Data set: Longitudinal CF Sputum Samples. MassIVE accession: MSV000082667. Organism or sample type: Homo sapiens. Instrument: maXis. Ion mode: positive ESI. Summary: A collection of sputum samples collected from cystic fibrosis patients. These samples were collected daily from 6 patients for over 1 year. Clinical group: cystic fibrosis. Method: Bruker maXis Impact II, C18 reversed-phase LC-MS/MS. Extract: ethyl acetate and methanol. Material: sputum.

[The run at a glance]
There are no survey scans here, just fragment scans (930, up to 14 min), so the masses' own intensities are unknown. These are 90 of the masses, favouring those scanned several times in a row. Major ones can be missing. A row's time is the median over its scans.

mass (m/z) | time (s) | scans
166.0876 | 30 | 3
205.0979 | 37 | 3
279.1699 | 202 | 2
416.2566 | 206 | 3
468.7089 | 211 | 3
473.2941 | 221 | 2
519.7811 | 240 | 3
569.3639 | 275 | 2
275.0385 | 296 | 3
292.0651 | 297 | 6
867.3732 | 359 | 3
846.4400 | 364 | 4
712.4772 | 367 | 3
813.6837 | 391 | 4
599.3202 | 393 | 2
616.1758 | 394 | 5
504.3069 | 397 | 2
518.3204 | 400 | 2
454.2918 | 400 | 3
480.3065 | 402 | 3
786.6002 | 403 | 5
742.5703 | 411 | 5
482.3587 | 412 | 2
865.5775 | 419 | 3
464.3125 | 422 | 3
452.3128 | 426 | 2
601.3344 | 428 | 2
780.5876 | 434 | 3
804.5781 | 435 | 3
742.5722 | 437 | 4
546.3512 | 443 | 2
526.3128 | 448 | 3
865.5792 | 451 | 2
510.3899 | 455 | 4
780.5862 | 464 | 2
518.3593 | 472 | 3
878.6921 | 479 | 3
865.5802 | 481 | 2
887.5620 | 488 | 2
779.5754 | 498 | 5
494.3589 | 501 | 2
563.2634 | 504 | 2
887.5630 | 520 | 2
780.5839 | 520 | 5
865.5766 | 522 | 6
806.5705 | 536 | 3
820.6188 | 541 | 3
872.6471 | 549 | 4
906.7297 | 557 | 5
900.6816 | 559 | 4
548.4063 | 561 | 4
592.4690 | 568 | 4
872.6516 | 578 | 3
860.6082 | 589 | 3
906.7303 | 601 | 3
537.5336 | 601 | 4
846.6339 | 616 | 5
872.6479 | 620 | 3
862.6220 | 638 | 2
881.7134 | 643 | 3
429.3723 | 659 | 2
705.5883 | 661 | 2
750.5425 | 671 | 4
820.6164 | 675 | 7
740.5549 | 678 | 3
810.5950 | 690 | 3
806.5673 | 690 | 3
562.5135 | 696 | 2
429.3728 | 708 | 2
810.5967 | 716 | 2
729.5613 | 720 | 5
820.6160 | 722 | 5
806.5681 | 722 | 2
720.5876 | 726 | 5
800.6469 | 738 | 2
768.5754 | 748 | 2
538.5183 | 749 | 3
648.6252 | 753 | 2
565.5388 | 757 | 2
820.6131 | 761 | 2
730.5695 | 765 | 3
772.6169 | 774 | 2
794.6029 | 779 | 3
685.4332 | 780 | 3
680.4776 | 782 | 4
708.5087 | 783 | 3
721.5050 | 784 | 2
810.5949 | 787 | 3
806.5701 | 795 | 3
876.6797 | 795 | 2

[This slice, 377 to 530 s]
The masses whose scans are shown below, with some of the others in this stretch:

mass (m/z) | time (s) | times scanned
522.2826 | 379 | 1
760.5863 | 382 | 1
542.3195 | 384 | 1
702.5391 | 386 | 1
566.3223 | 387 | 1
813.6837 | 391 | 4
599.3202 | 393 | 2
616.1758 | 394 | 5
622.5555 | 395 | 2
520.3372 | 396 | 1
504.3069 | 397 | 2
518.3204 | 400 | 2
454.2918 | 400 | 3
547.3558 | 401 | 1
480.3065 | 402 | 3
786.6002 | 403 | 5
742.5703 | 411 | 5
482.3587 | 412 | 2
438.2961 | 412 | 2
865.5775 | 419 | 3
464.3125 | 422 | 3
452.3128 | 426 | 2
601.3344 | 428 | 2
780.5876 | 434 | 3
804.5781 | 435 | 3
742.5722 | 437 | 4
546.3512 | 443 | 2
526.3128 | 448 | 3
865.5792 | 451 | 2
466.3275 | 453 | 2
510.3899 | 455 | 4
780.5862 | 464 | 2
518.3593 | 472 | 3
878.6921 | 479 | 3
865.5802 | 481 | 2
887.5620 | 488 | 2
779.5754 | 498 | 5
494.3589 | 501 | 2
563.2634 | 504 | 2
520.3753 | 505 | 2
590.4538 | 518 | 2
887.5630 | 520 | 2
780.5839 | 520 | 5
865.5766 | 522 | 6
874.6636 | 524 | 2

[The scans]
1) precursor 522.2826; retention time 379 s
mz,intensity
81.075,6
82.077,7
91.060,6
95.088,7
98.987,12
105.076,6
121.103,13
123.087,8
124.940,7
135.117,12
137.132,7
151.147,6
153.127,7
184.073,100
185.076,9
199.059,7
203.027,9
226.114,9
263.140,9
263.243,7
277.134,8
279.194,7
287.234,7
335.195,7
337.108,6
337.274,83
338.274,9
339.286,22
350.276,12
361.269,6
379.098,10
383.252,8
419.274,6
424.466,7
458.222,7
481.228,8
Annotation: Tentatively the lipid LPS 18:2 (C24H44NO9P, [M+H]+).

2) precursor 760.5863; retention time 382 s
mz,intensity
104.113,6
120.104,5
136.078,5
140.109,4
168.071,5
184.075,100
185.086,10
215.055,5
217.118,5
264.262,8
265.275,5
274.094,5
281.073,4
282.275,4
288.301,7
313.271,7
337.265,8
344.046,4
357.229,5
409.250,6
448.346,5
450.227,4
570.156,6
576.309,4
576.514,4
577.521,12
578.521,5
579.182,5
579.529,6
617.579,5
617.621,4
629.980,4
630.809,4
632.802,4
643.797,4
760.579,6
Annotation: Tentatively the lipid PC 34:1 (C42H82NO8P, [M+H]+). This scan alone may not settle the call.

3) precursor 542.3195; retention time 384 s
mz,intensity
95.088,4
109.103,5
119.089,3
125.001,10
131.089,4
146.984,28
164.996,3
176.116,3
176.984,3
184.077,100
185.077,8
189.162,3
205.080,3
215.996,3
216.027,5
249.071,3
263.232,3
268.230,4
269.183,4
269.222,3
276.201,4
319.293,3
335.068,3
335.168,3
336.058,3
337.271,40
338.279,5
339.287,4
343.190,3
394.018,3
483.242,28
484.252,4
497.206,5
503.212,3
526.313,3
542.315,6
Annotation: Best ion formula, uncertain: C26H50NNaO7P+.

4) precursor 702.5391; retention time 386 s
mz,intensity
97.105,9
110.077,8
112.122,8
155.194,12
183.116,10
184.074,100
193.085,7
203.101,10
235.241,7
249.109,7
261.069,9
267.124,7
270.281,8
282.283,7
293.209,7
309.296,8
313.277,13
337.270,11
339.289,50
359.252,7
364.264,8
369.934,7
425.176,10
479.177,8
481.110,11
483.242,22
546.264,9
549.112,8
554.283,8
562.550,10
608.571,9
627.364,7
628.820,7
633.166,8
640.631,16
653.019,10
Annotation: Best ion formula, uncertain: C39H77NO7P+. Class: Glycerophospholipids.

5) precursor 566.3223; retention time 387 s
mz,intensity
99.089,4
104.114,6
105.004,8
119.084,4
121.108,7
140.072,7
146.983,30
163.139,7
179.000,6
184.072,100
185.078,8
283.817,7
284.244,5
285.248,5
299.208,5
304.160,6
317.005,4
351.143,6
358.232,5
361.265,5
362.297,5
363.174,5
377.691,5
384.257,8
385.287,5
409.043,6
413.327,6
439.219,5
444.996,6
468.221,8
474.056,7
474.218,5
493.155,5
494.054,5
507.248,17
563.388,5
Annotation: Losses from the precursor: C3H9N to 507.248. Best ion formula, uncertain: C28H50NNaO7P+. This ion alone may not settle the call.

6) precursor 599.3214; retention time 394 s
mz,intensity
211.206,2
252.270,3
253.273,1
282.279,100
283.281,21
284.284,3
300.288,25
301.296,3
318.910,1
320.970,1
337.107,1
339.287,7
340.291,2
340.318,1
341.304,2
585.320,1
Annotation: Best ion formula, uncertain: C27H52O12P+. This scan alone may not settle the call. Much of the strong signal is not assigned to this ion.

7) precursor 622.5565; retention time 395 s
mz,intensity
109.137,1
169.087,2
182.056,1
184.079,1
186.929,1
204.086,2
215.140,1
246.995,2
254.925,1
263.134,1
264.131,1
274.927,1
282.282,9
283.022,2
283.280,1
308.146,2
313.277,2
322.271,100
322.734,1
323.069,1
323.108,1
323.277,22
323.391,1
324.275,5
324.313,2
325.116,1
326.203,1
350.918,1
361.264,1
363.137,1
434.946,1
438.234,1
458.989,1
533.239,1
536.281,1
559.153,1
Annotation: Best ion formula, uncertain: C42H72NO2+. This scan alone may not settle the call.

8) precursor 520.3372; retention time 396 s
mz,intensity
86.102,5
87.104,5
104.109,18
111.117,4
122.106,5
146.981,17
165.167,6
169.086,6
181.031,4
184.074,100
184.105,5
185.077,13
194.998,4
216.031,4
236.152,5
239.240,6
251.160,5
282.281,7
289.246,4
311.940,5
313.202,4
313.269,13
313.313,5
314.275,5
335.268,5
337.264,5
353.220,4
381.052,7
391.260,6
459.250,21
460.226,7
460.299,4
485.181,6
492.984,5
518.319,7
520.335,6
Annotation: Tentatively the lipid LPC 18:2 (C26H50NO7P, [M+H]+).

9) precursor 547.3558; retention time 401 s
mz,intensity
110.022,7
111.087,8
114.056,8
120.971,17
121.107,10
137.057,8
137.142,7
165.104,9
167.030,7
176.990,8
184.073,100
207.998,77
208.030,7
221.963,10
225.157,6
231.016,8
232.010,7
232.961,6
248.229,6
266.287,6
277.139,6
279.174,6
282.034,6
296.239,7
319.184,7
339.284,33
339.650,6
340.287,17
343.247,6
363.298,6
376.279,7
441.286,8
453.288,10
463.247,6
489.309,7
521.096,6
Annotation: Best ion formula, uncertain: C28H53NO7P+. What was isolated is the M+1 isotope of that ion.

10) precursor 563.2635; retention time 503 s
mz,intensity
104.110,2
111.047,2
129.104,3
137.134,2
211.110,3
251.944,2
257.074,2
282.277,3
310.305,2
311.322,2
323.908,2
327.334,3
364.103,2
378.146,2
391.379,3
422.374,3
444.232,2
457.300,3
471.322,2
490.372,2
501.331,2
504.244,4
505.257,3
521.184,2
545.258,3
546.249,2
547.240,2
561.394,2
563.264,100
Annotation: Best ion formula, uncertain: C34H35N4O4+.

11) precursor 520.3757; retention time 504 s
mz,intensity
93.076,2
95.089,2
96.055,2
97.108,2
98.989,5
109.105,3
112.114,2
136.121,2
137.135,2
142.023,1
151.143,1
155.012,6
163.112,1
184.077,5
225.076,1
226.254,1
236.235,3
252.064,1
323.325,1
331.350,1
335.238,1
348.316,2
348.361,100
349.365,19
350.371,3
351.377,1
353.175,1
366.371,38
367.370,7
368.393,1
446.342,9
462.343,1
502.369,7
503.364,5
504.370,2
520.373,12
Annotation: Likely the lipid LPE O-22:2 (C27H54NO6P, [M+H]+). This scan alone may not settle the call.

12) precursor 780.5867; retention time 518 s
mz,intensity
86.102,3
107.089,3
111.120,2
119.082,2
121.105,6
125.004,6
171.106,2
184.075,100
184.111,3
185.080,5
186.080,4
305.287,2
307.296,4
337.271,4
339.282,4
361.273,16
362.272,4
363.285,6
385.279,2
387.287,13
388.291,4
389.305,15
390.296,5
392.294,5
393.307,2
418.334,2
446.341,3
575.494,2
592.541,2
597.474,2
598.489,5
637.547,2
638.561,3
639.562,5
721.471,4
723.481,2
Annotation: Best ion formula, uncertain: C45H83NO7P+. Class: Glycerophospholipids. This scan alone may not settle the call.

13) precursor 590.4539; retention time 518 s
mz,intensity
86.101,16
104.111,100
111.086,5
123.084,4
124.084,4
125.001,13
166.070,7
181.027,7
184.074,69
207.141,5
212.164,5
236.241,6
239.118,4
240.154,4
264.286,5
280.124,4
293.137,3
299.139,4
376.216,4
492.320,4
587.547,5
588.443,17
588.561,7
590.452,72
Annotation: Best ion formula, uncertain: C32H65NO6P+. This scan alone may not settle the call.

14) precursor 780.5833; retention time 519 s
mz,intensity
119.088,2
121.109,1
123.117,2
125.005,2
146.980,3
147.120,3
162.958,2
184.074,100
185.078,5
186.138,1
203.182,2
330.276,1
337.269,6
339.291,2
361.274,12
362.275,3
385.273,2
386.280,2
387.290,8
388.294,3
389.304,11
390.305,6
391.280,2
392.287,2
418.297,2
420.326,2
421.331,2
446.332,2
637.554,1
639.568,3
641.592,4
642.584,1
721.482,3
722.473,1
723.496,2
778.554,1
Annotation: Best ion formula, uncertain: C45H83NO7P+.

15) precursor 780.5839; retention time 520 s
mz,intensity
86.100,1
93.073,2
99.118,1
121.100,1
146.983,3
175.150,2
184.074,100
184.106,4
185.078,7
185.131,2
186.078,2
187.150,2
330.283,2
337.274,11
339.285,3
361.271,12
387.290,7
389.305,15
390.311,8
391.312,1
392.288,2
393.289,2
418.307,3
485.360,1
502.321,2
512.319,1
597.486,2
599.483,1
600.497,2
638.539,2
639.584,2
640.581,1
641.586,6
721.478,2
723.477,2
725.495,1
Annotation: Best ion formula, uncertain: C45H83NO7P+.

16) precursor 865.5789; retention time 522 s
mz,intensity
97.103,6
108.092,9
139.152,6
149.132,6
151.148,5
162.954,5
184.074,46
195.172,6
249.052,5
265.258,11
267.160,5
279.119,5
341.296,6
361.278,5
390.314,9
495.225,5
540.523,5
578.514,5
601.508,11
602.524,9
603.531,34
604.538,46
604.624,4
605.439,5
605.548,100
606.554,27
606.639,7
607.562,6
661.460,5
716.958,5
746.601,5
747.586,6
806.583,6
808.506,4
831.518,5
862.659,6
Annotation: Small ions: 151.148 C11H19+, 149.132 C11H17+.

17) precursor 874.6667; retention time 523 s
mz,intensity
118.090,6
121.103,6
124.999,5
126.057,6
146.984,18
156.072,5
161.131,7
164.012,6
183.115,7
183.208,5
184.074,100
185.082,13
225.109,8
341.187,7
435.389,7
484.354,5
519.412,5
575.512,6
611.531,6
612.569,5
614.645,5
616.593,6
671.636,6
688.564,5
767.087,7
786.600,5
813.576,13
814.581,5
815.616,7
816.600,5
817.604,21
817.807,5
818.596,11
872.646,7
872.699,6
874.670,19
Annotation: C52H93NO7P+; most likely C52H92NO7P as [M+H]+. No structure assigned.

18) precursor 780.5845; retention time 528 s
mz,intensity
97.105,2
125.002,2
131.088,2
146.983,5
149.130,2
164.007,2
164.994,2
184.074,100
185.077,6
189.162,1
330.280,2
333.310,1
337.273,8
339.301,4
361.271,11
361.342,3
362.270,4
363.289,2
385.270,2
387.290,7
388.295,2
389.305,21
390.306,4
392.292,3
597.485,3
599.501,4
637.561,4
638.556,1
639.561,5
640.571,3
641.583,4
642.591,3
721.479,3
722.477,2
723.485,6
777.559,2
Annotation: Best ion formula, uncertain: C45H83NO7P+.

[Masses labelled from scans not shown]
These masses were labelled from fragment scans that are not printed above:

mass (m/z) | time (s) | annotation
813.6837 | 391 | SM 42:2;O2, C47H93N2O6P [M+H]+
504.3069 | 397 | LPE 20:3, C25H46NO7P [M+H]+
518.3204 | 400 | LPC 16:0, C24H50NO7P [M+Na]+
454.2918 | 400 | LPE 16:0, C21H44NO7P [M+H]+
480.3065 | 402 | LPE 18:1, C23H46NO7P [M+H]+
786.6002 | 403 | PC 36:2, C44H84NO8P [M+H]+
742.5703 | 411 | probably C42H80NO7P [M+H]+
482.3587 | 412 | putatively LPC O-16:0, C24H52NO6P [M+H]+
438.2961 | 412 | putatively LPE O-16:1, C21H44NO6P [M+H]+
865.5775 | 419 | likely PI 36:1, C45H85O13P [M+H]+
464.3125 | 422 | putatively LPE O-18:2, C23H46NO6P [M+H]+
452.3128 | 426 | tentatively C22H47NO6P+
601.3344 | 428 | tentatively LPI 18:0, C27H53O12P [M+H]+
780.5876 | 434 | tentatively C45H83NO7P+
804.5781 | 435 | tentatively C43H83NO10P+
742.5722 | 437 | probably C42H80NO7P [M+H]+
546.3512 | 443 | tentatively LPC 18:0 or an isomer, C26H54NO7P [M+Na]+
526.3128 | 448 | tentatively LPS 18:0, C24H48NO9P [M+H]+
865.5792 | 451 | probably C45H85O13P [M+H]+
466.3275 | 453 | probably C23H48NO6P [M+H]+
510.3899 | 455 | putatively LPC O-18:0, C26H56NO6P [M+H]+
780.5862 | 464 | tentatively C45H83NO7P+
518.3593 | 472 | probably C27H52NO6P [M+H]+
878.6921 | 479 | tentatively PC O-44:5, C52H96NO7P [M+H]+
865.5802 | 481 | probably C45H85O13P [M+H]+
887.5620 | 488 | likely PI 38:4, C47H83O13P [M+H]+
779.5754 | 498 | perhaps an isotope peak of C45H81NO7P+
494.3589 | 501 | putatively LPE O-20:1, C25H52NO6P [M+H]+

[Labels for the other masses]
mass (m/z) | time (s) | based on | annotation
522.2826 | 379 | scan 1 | tentatively LPS 18:2, C24H44NO9P [M+H]+
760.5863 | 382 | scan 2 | tentatively PC 34:1, C42H82NO8P [M+H]+
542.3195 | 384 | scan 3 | tentatively C26H50NNaO7P+
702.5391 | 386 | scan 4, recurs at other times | tentatively C39H77NO7P+ (perhaps background, or a peak's tail)
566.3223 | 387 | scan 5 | tentatively C28H50NNaO7P+
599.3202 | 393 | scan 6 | tentatively C27H52O12P+ (the spectrum may be mixed)
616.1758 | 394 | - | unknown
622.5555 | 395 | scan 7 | tentatively C42H72NO2+
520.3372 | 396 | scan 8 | tentatively LPC 18:2, C26H50NO7P [M+H]+
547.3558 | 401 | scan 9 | perhaps an isotope peak of C28H53NO7P+
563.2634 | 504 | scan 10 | tentatively C34H35N4O4+
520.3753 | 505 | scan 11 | likely LPE O-22:2, C27H54NO6P [M+H]+
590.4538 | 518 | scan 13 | tentatively C32H65NO6P+
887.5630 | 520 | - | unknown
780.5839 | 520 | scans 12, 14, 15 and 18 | tentatively C45H83NO7P+
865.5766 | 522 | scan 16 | unknown
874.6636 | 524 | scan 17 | probably C52H92NO7P [M+H]+